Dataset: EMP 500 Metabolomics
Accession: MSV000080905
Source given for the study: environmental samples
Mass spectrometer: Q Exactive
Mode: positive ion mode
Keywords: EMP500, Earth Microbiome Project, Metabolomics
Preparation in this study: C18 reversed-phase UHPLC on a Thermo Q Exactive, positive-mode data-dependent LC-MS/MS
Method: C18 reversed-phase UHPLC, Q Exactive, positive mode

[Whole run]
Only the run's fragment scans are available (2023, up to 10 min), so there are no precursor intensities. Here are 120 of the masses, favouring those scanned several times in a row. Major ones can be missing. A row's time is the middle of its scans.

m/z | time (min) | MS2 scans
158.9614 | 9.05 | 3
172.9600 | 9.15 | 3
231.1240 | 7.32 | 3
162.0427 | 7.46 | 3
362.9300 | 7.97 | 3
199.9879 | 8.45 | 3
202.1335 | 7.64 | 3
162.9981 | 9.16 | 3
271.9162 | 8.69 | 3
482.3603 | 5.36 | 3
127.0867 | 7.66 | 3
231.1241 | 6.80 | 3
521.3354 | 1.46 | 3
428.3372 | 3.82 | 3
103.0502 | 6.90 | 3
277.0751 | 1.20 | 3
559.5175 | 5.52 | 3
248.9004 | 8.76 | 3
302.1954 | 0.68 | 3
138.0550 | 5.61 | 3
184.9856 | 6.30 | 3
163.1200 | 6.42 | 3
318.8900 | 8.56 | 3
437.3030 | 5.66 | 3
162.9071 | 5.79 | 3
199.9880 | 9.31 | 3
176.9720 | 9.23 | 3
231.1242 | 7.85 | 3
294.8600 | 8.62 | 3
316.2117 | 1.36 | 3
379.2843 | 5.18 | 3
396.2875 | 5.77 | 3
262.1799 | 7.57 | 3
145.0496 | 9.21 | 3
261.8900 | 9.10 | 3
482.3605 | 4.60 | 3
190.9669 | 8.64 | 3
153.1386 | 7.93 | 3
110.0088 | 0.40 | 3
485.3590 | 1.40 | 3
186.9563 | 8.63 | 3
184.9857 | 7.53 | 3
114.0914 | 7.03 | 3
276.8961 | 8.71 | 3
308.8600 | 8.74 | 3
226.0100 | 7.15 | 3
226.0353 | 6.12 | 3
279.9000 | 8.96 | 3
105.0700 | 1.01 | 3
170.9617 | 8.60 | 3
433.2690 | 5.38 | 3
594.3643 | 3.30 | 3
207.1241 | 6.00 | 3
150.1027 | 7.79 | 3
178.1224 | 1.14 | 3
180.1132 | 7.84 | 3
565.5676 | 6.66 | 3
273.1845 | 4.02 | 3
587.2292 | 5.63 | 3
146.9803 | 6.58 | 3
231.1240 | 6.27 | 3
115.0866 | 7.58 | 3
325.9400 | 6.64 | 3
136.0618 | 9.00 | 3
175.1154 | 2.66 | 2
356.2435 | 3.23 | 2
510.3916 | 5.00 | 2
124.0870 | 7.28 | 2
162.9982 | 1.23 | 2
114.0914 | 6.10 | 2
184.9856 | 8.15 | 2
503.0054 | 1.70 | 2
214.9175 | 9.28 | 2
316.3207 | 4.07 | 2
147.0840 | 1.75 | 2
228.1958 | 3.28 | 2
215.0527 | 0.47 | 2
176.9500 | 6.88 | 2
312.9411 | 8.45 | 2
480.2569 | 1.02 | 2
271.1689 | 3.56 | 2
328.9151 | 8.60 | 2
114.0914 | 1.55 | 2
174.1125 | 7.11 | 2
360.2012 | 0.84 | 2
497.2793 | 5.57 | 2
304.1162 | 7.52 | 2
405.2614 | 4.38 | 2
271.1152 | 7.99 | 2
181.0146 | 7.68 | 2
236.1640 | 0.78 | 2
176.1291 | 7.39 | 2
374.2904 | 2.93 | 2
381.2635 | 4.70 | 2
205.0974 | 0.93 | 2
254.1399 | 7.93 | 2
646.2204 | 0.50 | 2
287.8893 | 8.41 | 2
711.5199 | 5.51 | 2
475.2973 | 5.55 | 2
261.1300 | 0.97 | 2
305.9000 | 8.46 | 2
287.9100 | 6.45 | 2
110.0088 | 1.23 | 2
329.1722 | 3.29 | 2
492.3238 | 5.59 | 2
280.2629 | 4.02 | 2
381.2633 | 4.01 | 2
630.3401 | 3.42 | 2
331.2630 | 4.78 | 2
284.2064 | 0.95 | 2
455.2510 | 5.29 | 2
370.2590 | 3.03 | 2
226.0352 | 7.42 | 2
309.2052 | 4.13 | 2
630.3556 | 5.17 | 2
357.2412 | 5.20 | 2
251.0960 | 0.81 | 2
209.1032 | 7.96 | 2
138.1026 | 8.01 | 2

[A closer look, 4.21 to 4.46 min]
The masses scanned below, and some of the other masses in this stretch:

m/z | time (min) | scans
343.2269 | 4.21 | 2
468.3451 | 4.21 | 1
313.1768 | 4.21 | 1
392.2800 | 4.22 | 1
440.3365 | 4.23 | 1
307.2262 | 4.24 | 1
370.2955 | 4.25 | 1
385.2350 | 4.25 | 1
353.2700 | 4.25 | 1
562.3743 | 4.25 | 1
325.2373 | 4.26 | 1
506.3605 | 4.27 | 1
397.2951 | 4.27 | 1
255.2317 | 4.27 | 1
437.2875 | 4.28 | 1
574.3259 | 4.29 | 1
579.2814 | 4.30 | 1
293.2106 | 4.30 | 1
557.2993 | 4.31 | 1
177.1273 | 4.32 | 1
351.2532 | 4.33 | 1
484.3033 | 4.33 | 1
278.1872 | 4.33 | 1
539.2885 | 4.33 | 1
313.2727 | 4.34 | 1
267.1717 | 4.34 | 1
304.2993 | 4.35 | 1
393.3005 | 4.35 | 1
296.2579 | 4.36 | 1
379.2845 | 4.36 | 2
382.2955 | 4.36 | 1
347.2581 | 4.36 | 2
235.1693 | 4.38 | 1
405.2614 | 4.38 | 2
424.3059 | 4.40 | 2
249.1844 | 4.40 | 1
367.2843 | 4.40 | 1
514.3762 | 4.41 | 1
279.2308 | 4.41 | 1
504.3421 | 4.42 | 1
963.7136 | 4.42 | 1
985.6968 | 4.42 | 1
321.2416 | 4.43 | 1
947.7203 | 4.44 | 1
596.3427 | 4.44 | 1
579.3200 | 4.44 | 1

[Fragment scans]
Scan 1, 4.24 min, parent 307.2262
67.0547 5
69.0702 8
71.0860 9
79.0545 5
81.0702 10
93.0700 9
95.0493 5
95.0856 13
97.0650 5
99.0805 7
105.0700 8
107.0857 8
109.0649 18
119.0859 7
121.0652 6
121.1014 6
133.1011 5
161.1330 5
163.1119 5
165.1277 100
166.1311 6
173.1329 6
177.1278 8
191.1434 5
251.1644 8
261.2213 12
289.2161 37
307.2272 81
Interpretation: The ion is C19H31O3+.
Peak formulas, by exact mass:
  67.0547 C5H7+
  69.0702 C5H9+
  71.0860 C5H11+
  79.0545 C6H7+
  81.0702 C6H9+
  93.0700 C7H9+
  95.0493 C6H7O+
  95.0856 C7H11+
  97.0650 C6H9O+
  99.0805 C6H11O+
  105.0700 C8H9+
  107.0857 C8H11+
  109.0649 C7H9O+
  119.0859 C9H11+
  121.0652 C8H9O+
  121.1014 C9H13+
  133.1011 C10H13+
  161.1330 C12H17+
  163.1119 C11H15O+
  165.1277 C11H17O+
  173.1329 C13H17+
  177.1278 C12H17O+
  191.1434 C13H19O+
  251.1644 C15H23O3+ (loss of C4H8)
  261.2213 C18H29O+ (loss of CH2O2)
  289.2161 C19H29O2+ (loss of H2O)
  307.2272 precursor

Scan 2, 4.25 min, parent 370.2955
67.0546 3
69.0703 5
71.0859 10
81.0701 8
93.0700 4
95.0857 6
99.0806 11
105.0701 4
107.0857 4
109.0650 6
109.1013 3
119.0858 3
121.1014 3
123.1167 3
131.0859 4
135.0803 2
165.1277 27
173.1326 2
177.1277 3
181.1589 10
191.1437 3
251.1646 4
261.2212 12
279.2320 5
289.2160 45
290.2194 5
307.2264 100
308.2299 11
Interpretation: C21H40NO4+; most likely C21H36O4 as [M+NH4]+. No structure assigned.
Peak formulas, by exact mass:
  69.0703 C5H9+
  71.0859 C5H11+
  81.0701 C6H9+
  93.0700 C7H9+
  95.0857 C7H11+
  99.0806 C6H11O+
  109.0650 C7H9O+
  131.0859 C10H11+
  165.1277 C11H17O+
  181.1589 C12H21O+
  261.2212 C18H29O+
  279.2320 C18H31O2+ (loss of C3H9NO2)
  289.2160 C19H29O2+
  307.2264 C19H31O3+

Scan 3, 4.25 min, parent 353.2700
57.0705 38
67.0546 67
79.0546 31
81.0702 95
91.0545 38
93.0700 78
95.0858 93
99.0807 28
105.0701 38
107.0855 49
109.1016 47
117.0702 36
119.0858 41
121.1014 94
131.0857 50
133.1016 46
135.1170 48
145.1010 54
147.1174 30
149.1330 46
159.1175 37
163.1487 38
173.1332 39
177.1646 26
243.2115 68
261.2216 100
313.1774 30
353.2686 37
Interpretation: Comes out with scan 2, and together they fit one molecule, C21H36O4, as [M+NH4]+ there and [M+H]+ here. That would make the ion C21H37O4+.
Peak formulas, by exact mass:
  57.0705 C4H9+
  67.0546 C5H7+
  79.0546 C6H7+
  81.0702 C6H9+
  91.0545 C7H7+
  93.0700 C7H9+
  95.0858 C7H11+
  99.0807 C6H11O+
  105.0701 C8H9+
  107.0855 C8H11+
  109.1016 C8H13+
  117.0702 C9H9+
  119.0858 C9H11+
  121.1014 C9H13+
  131.0857 C10H11+
  133.1016 C10H13+
  135.1170 C10H15+
  145.1010 C11H13+
  147.1174 C11H15+
  149.1330 C11H17+
  159.1175 C12H15+
  163.1487 C12H19+
  173.1332 C13H17+
  177.1646 C13H21+
  243.2115 C18H27+
  261.2216 C18H29O+ (loss of C3H8O3)
  353.2686 precursor

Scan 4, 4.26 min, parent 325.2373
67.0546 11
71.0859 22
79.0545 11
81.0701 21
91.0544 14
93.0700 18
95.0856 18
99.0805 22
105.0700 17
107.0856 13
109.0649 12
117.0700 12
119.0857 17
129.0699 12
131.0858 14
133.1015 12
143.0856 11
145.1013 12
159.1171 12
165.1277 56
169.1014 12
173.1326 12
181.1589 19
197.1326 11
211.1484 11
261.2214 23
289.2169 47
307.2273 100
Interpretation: C19H33O4+; most likely C19H32O4 as [M+H]+. No structure assigned.
Peak formulas, by exact mass:
  67.0546 C5H7+
  71.0859 C5H11+
  79.0545 C6H7+
  81.0701 C6H9+
  91.0544 C7H7+
  93.0700 C7H9+
  95.0856 C7H11+
  99.0805 C6H11O+
  105.0700 C8H9+
  107.0856 C8H11+
  109.0649 C7H9O+
  117.0700 C9H9+
  119.0857 C9H11+
  129.0699 C10H9+
  131.0858 C10H11+
  133.1015 C10H13+
  143.0856 C11H11+
  145.1013 C11H13+
  159.1171 C12H15+
  165.1277 C11H17O+
  169.1014 C13H13+
  173.1326 C13H17+
  181.1589 C12H21O+
  211.1484 C16H19+
  261.2214 C18H29O+ (loss of CH2O2 + H2O)
  289.2169 C19H29O2+ (loss of 2 H2O)
  307.2273 C19H31O3+ (loss of H2O)

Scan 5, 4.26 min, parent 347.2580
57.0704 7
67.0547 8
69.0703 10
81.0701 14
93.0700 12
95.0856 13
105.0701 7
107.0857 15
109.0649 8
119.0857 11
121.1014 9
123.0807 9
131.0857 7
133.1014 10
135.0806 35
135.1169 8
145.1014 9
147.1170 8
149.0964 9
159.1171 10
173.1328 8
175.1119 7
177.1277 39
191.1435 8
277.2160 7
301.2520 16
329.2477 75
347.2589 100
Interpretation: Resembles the [M+H-2H2O]+ spectrum of FA 18:2;O3 (m/z 293.2111); the precursor differs by +C4H6. That gives C22H35O3+. The scaffold is a hypothesis.
Peak formulas, by exact mass:
  67.0547 C5H7+
  69.0703 C5H9+
  81.0701 C6H9+
  93.0700 C7H9+
  95.0856 C7H11+
  105.0701 C8H9+
  107.0857 C8H11+
  109.0649 C7H9O+
  119.0857 C9H11+
  121.1014 C9H13+
  123.0807 C8H11O+
  131.0857 C10H11+
  133.1014 C10H13+
  135.0806 C9H11O+
  135.1169 C10H15+
  145.1014 C11H13+
  147.1170 C11H15+
  149.0964 C10H13O+
  159.1171 C12H15+
  173.1328 C13H17+
  175.1119 C12H15O+
  177.1277 C12H17O+
  191.1435 C13H19O+
  301.2520 C21H33O+ (loss of CH2O2)
  329.2477 C22H33O2+ (loss of H2O)
  347.2589 precursor

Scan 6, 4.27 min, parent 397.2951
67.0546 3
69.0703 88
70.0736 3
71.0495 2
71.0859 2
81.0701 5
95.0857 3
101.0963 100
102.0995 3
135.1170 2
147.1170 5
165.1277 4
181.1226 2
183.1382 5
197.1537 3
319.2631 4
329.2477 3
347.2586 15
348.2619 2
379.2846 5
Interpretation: C23H41O5+; most likely C23H40O5 as [M+H]+. No structure assigned.
Peak formulas, by exact mass:
  69.0703 C5H9+
  81.0701 C6H9+
  101.0963 C6H13O+
  147.1170 C11H15+
  183.1382 C11H19O2+
  319.2631 C21H35O2+ (loss of C2H6O3)
  347.2586 C22H35O3+
  379.2846 C23H39O4+ (loss of H2O)

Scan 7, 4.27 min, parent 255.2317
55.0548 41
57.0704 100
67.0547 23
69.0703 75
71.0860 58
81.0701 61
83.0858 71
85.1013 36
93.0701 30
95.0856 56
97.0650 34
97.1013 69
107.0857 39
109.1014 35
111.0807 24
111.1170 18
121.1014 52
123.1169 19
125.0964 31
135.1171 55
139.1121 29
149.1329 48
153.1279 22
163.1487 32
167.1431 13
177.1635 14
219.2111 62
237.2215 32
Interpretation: The ion is C16H31O2+. Class: Fatty Acyls.
Peak formulas, by exact mass:
  55.0548 C4H7+
  57.0704 C4H9+
  67.0547 C5H7+
  69.0703 C5H9+
  71.0860 C5H11+
  81.0701 C6H9+
  83.0858 C6H11+
  85.1013 C6H13+
  93.0701 C7H9+
  95.0856 C7H11+
  97.0650 C6H9O+
  97.1013 C7H13+
  107.0857 C8H11+
  109.1014 C8H13+
  111.0807 C7H11O+
  111.1170 C8H15+
  121.1014 C9H13+
  123.1169 C9H15+
  125.0964 C8H13O+
  135.1171 C10H15+
  139.1121 C9H15O+
  153.1279 C10H17O+
  167.1431 C11H19O+ (loss of C5H12O)
  177.1635 C13H21+
  219.2111 C16H27+ (loss of 2 H2O)
  237.2215 C16H29O+ (loss of H2O)

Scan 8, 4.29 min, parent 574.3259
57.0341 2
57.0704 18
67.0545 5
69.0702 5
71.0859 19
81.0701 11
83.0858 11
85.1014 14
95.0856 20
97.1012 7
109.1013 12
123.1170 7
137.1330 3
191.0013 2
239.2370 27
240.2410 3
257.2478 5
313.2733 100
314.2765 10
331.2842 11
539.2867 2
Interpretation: A weak lead: SQMG 16:0, C25H48O11S, [M+NH4]+.
Peak formulas, by exact mass:
  57.0704 C4H9+
  67.0545 C5H7+
  69.0702 C5H9+
  71.0859 C5H11+
  81.0701 C6H9+
  83.0858 C6H11+
  85.1014 C6H13+
  95.0856 C7H11+
  97.1012 C7H13+
  109.1013 C8H13+
  123.1170 C9H15+
  239.2370 C16H31O+
  257.2478 C16H33O2+
  313.2733 C19H37O3+
  331.2842 C19H39O4+

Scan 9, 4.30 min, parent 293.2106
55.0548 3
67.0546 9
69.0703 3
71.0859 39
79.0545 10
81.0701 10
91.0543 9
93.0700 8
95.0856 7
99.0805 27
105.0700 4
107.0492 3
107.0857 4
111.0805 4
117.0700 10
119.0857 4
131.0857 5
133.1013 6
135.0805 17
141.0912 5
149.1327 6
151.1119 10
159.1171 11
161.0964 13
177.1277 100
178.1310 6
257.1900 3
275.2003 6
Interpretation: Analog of FA 18:3;O; mass difference -2.0157, -H2. So [M+H]+ of C18H28O3. Reads as two fewer hydrogens (one more ring or double bond). Treat the relationship as a lead only.
Peak formulas, by exact mass:
  55.0548 C4H7+
  67.0546 C5H7+
  69.0703 C5H9+
  71.0859 C5H11+
  79.0545 C6H7+
  81.0701 C6H9+
  91.0543 C7H7+
  93.0700 C7H9+
  95.0856 C7H11+
  99.0805 C6H11O+
  105.0700 C8H9+
  107.0492 C7H7O+
  107.0857 C8H11+
  117.0700 C9H9+
  119.0857 C9H11+
  131.0857 C10H11+
  133.1013 C10H13+
  135.0805 C9H11O+
  141.0912 C8H13O2+
  149.1327 C11H17+
  151.1119 C10H15O+
  159.1171 C12H15+
  161.0964 C11H13O+
  177.1277 C12H17O+
  275.2003 C18H27O2+ (loss of H2O)

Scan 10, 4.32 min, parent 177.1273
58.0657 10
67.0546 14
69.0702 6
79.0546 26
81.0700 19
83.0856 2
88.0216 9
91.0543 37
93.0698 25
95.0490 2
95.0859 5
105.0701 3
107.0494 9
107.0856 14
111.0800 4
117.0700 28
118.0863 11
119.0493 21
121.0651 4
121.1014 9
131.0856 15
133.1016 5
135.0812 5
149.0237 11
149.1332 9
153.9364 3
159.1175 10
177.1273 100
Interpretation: The ion is C12H17O+.
Peak formulas, by exact mass:
  67.0546 C5H7+
  69.0702 C5H9+
  79.0546 C6H7+ (loss of C6H10O)
  81.0700 C6H9+ (loss of C6H8O)
  83.0856 C6H11+ (loss of C6H6O)
  91.0543 C7H7+ (loss of C5H10O)
  93.0698 C7H9+ (loss of C5H8O)
  95.0490 C6H7O+ (loss of C6H10)
  95.0859 C7H11+ (loss of C5H6O)
  105.0701 C8H9+ (loss of C4H8O)
  107.0494 C7H7O+ (loss of C5H10)
  107.0856 C8H11+ (loss of C4H6O)
  111.0800 C7H11O+ (loss of C5H6)
  117.0700 C9H9+ (loss of C3H8O)
  119.0493 C8H7O+ (loss of C4H10)
  121.0651 C8H9O+ (loss of C4H8)
  121.1014 C9H13+ (loss of C3H4O)
  131.0856 C10H11+ (loss of C2H6O)
  133.1016 C10H13+ (loss of C2H4O)
  135.0812 C9H11O+ (loss of C3H6)
  149.1332 C11H17+ (loss of CO)
  159.1175 C12H15+ (loss of H2O)
  177.1273 precursor

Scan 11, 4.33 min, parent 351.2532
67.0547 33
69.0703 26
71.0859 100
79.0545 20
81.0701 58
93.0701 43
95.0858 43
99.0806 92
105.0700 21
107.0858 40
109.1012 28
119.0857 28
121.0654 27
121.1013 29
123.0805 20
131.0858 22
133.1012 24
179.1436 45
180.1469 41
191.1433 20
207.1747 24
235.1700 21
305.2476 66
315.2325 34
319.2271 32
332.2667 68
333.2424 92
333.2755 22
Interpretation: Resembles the [M+H]+ spectrum of FA 18:3;O (m/z 295.2268); the precursor differs by +C3H4O. That gives C21H34O4 ([M+H]+). The link is tentative.
Peak formulas, by exact mass:
  67.0547 C5H7+
  69.0703 C5H9+
  71.0859 C5H11+
  79.0545 C6H7+
  81.0701 C6H9+
  93.0701 C7H9+
  95.0858 C7H11+
  99.0806 C6H11O+
  105.0700 C8H9+
  107.0858 C8H11+
  109.1012 C8H13+
  119.0857 C9H11+
  121.1013 C9H13+
  123.0805 C8H11O+
  131.0858 C10H11+
  133.1012 C10H13+
  179.1436 C12H19O+
  191.1433 C13H19O+
  235.1700 C15H23O2+
  333.2424 C21H33O3+ (loss of H2O)

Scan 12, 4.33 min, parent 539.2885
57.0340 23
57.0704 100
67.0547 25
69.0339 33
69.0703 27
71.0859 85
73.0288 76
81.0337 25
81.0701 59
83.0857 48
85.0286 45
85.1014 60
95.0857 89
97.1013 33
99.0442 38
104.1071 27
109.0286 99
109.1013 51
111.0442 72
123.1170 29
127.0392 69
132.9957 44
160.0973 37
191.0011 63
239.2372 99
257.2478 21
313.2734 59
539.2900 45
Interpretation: Appears at about the same time as scan 8, and together they fit one molecule, C25H48O11S, as [M+NH4]+ there and [M+H-H2O]+ here. The ion is then C25H47O10S+.
Peak formulas, by exact mass:
  57.0340 C3H5O+
  57.0704 C4H9+
  67.0547 C5H7+
  69.0339 C4H5O+
  69.0703 C5H9+
  71.0859 C5H11+
  73.0288 C3H5O2+
  81.0337 C5H5O+
  81.0701 C6H9+
  83.0857 C6H11+
  85.0286 C4H5O2+
  85.1014 C6H13+
  95.0857 C7H11+
  97.1013 C7H13+
  99.0442 C5H7O2+
  109.0286 C6H5O2+
  109.1013 C8H13+
  111.0442 C6H7O2+
  123.1170 C9H15+
  127.0392 C6H7O3+
  132.9957 C4H5O3S+
  191.0011 C6H7O5S+
  239.2372 C16H31O+
  257.2478 C16H33O2+
  313.2734 C19H37O3+
  539.2900 precursor

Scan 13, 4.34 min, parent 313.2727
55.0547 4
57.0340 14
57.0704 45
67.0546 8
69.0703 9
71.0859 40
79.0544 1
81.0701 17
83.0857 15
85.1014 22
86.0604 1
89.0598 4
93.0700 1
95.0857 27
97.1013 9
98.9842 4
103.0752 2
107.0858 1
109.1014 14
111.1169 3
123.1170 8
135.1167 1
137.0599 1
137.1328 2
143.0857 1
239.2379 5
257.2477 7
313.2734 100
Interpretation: The ion is C19H37O3+. Class: Glycerolipids.
Peak formulas, by exact mass:
  55.0547 C4H7+
  57.0340 C3H5O+
  57.0704 C4H9+
  67.0546 C5H7+
  69.0703 C5H9+
  71.0859 C5H11+
  81.0701 C6H9+
  83.0857 C6H11+
  85.1014 C6H13+
  95.0857 C7H11+
  97.1013 C7H13+
  103.0752 C5H11O2+
  109.1014 C8H13+
  111.1169 C8H15+
  123.1170 C9H15+
  137.1328 C10H17+
  239.2379 C16H31O+ (loss of C3H6O2)
  257.2477 C16H33O2+ (loss of C3H4O)
  313.2734 precursor

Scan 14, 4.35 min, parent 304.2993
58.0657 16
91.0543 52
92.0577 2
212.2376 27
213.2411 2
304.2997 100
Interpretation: The ion is C21H38N+. Class: Benzene and substituted derivatives.
Peak formulas, by exact mass:
  58.0657 C3H8N+
  91.0543 C7H7+
  212.2376 C14H30N+ (loss of C7H8)
  304.2997 precursor

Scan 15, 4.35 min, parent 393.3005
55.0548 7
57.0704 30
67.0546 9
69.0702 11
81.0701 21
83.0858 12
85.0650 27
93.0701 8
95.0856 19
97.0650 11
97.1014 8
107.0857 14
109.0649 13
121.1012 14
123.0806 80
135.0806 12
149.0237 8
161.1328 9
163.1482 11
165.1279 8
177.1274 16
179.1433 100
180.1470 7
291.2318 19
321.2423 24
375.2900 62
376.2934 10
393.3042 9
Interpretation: Level 4: C24H41O4+.
Peak formulas, by exact mass:
  55.0548 C4H7+
  57.0704 C4H9+
  67.0546 C5H7+
  69.0702 C5H9+
  81.0701 C6H9+
  83.0858 C6H11+
  85.0650 C5H9O+
  93.0701 C7H9+
  95.0856 C7H11+
  97.0650 C6H9O+
  97.1014 C7H13+
  107.0857 C8H11+
  109.0649 C7H9O+
  121.1012 C9H13+
  123.0806 C8H11O+
  135.0806 C9H11O+
  149.0237 C8H5O3+
  161.1328 C12H17+
  163.1482 C12H19+
  165.1279 C11H17O+
  177.1274 C12H17O+
  179.1433 C12H19O+
  291.2318 C19H31O2+
  321.2423 C20H33O3+ (loss of C4H8O)
  375.2900 C24H39O3+ (loss of H2O)
  393.3042 precursor

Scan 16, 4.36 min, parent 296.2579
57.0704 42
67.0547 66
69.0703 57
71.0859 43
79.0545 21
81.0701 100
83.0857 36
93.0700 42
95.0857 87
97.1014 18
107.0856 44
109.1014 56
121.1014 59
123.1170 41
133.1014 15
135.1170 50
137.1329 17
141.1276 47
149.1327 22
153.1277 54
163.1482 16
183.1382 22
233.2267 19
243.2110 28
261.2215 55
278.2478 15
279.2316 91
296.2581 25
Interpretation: The ion is C18H34NO2+.
Peak formulas, by exact mass:
  57.0704 C4H9+
  67.0547 C5H7+
  69.0703 C5H9+
  71.0859 C5H11+
  79.0545 C6H7+
  81.0701 C6H9+
  83.0857 C6H11+
  93.0700 C7H9+
  95.0857 C7H11+
  97.1014 C7H13+
  107.0856 C8H11+
  109.1014 C8H13+
  121.1014 C9H13+
  123.1170 C9H15+
  133.1014 C10H13+
  135.1170 C10H15+
  137.1329 C10H17+
  141.1276 C9H17O+
  149.1327 C11H17+
  153.1277 C10H17O+
  163.1482 C12H19+
  183.1382 C11H19O2+
  233.2267 C17H29+ (loss of CH5NO2)
  243.2110 C18H27+ (loss of 2 H2O + NH3)
  261.2215 C18H29O+ (loss of H2O + NH3)
  278.2478 C18H32NO+ (loss of H2O)
  279.2316 C18H31O2+ (loss of NH3)
  296.2581 precursor

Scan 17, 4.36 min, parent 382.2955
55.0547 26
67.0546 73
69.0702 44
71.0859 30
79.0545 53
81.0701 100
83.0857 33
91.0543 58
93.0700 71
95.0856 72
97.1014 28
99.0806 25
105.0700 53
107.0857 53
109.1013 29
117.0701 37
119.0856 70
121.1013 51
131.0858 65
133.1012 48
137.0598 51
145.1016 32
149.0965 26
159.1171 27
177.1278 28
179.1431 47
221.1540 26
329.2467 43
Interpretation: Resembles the [M+NH4]+ spectrum of 7-hydroxy-1,4a-dimethyl-9-oxo-7-propan-2-yl-2,3,4,4b,5,6,10,10a-octahydrophenanthrene-1-carboxylic acid (CC(C)C1(O)C=C2C(=O)CC3C(C)(C(=O)O)CCCC3(C)C2CC1, m/z 352.2482); the precursor differs by +C2H6. Ion C22H40NO4+, neutral C22H36O4. The link is tentative.
Peak formulas, by exact mass:
  55.0547 C4H7+
  67.0546 C5H7+
  69.0702 C5H9+
  79.0545 C6H7+
  81.0701 C6H9+
  91.0543 C7H7+
  93.0700 C7H9+
  95.0856 C7H11+
  97.1014 C7H13+
  99.0806 C6H11O+
  105.0700 C8H9+
  107.0857 C8H11+
  109.1013 C8H13+
  117.0701 C9H9+
  119.0856 C9H11+
  121.1013 C9H13+
  131.0858 C10H11+
  133.1012 C10H13+
  145.1016 C11H13+
  149.0965 C10H13O+
  159.1171 C12H15+
  177.1278 C12H17O+
  179.1431 C12H19O+

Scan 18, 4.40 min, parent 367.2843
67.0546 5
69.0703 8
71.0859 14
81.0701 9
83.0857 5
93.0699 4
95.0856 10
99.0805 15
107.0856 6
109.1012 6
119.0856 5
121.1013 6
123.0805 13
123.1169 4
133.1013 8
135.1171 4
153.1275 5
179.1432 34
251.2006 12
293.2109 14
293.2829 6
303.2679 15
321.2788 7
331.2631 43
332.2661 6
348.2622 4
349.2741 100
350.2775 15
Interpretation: C22H39O4+; most likely C22H38O4 as [M+H]+. No structure assigned.
Peak formulas, by exact mass:
  67.0546 C5H7+
  69.0703 C5H9+
  71.0859 C5H11+
  81.0701 C6H9+
  83.0857 C6H11+
  93.0699 C7H9+
  95.0856 C7H11+
  99.0805 C6H11O+
  107.0856 C8H11+
  109.1012 C8H13+
  119.0856 C9H11+
  121.1013 C9H13+
  123.0805 C8H11O+
  133.1013 C10H13+
  135.1171 C10H15+
  153.1275 C10H17O+
  179.1432 C12H19O+
  251.2006 C16H27O2+
  293.2109 C18H29O3+ (loss of C4H10O)
  293.2829 C20H37O+ (loss of C2H2O3)
  303.2679 C21H35O+ (loss of CH2O2 + H2O)
  321.2788 C21H37O2+ (loss of CH2O2)
  331.2631 C22H35O2+ (loss of 2 H2O)
  349.2741 C22H37O3+ (loss of H2O)

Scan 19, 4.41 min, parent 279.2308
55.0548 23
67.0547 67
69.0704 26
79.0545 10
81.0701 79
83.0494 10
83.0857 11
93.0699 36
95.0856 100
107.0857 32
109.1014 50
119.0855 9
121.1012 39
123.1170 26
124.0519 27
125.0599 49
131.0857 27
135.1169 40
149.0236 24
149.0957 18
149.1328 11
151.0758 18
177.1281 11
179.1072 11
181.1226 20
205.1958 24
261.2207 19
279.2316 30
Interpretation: The ion is C18H31O2+. Class: Fatty Acyls.
Peak formulas, by exact mass:
  55.0548 C4H7+
  67.0547 C5H7+
  69.0704 C5H9+
  79.0545 C6H7+
  81.0701 C6H9+
  83.0494 C5H7O+
  83.0857 C6H11+
  93.0699 C7H9+
  95.0856 C7H11+
  107.0857 C8H11+
  109.1014 C8H13+
  119.0855 C9H11+
  121.1012 C9H13+
  123.1170 C9H15+
  124.0519 C7H8O2+•
  125.0599 C7H9O2+
  131.0857 C10H11+
  135.1169 C10H15+
  149.0957 C10H13O+
  149.1328 C11H17+
  151.0758 C9H11O2+
  177.1281 C12H17O+
  179.1072 C11H15O2+
  181.1226 C11H17O2+ (loss of C7H14)
  205.1958 C15H25+ (loss of C3H6O2)
  261.2207 C18H29O+ (loss of H2O)
  279.2316 precursor

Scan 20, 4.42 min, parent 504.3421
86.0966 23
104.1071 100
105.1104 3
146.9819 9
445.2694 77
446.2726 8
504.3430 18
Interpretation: The ion is C24H52NNaO6P+. Class: Glycerophospholipids.
Peak formulas, by exact mass:
  86.0966 C5H12N+
  104.1071 C5H14NO+
  146.9819 C2H5NaO4P+
  445.2694 C21H43NaO6P+ (loss of C3H9N)
  504.3430 precursor

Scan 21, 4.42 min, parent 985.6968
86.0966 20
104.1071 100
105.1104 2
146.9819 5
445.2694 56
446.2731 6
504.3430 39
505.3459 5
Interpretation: Ion formula probably C48H104N2NaO12P2+.
Peak formulas, by exact mass:
  86.0966 C5H12N+
  104.1071 C5H14NO+

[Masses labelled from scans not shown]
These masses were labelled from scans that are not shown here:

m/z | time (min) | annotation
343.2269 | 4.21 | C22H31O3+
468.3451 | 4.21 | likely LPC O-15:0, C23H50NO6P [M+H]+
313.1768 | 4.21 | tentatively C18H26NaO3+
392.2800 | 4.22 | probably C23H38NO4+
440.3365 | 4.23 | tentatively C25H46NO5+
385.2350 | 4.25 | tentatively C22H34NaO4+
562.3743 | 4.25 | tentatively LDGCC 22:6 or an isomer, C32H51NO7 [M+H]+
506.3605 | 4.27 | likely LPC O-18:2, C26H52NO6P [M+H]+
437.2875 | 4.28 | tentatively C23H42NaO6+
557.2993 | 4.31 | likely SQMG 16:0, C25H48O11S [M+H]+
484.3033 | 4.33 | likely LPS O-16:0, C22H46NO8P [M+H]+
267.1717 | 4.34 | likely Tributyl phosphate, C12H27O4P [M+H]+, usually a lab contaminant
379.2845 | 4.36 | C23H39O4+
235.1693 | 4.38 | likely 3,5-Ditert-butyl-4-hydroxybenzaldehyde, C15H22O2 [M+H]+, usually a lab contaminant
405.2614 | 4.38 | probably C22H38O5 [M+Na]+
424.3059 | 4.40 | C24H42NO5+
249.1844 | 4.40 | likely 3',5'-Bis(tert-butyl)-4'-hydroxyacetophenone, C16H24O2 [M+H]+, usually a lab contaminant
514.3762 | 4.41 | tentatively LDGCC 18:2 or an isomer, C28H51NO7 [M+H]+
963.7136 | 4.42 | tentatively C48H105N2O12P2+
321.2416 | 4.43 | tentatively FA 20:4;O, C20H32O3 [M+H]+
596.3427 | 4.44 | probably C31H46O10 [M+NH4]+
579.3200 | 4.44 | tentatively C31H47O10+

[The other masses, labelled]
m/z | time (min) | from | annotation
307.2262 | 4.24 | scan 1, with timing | probably [M+H-H2O]+ of the molecule that gives 325.2373 (C19H32O4)
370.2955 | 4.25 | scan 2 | probably C21H36O4 [M+NH4]+
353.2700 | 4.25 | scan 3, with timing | probably [M+H]+ of the molecule that gives 370.2955 (C21H36O4)
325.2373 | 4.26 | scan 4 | probably C19H32O4 [M+H]+
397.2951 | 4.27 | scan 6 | probably C23H40O5 [M+H]+
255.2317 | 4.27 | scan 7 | C16H31O2+
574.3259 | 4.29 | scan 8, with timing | probably [M+NH4]+ of the molecule that gives 557.2993 (likely SQMG 16:0)
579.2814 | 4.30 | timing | probably [M+Na]+ of the molecule that gives 557.2993 (likely SQMG 16:0)
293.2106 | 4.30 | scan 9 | probably C18H28O3 [M+H]+
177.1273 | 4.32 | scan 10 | C12H17O+
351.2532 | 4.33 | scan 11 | probably C21H34O4 [M+H]+
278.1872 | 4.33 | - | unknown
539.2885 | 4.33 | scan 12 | probably C25H47O10S+
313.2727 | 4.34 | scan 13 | C19H37O3+
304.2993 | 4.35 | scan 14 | C21H38N+
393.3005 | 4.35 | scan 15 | C24H41O4+
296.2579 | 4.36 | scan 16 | C18H34NO2+
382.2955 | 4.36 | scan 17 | probably C22H36O4 [M+NH4]+
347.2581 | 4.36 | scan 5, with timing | probably [M+H-H2O]+ of the molecule that gives 382.2955 (C22H36O4)
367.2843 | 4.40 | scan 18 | probably C22H38O4 [M+H]+
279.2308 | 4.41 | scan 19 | C18H31O2+
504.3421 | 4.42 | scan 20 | C24H52NNaO6P+
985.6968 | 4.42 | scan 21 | tentatively C48H104N2NaO12P2+
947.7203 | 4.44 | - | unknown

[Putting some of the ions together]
- At 4.25 min, 2 masses probably come from one molecule, C21H36O4: 370.2955 [M+NH4]+ and 353.2700 [M+H]+.
- At 4.26 min, 2 masses probably come from one molecule, C19H32O4: 325.2373 [M+H]+ and 307.2262 [M+H-H2O]+.
- At 4.31 min, 3 masses probably come from one molecule, likely SQMG 16:0 (C25H48O11S): 557.2993 [M+H]+, 579.2814 [M+Na]+ and 574.3259 [M+NH4]+.
- At 4.36 min, 2 masses probably come from one molecule, C22H36O4: 382.2955 [M+NH4]+ and 347.2581 [M+H-H2O]+.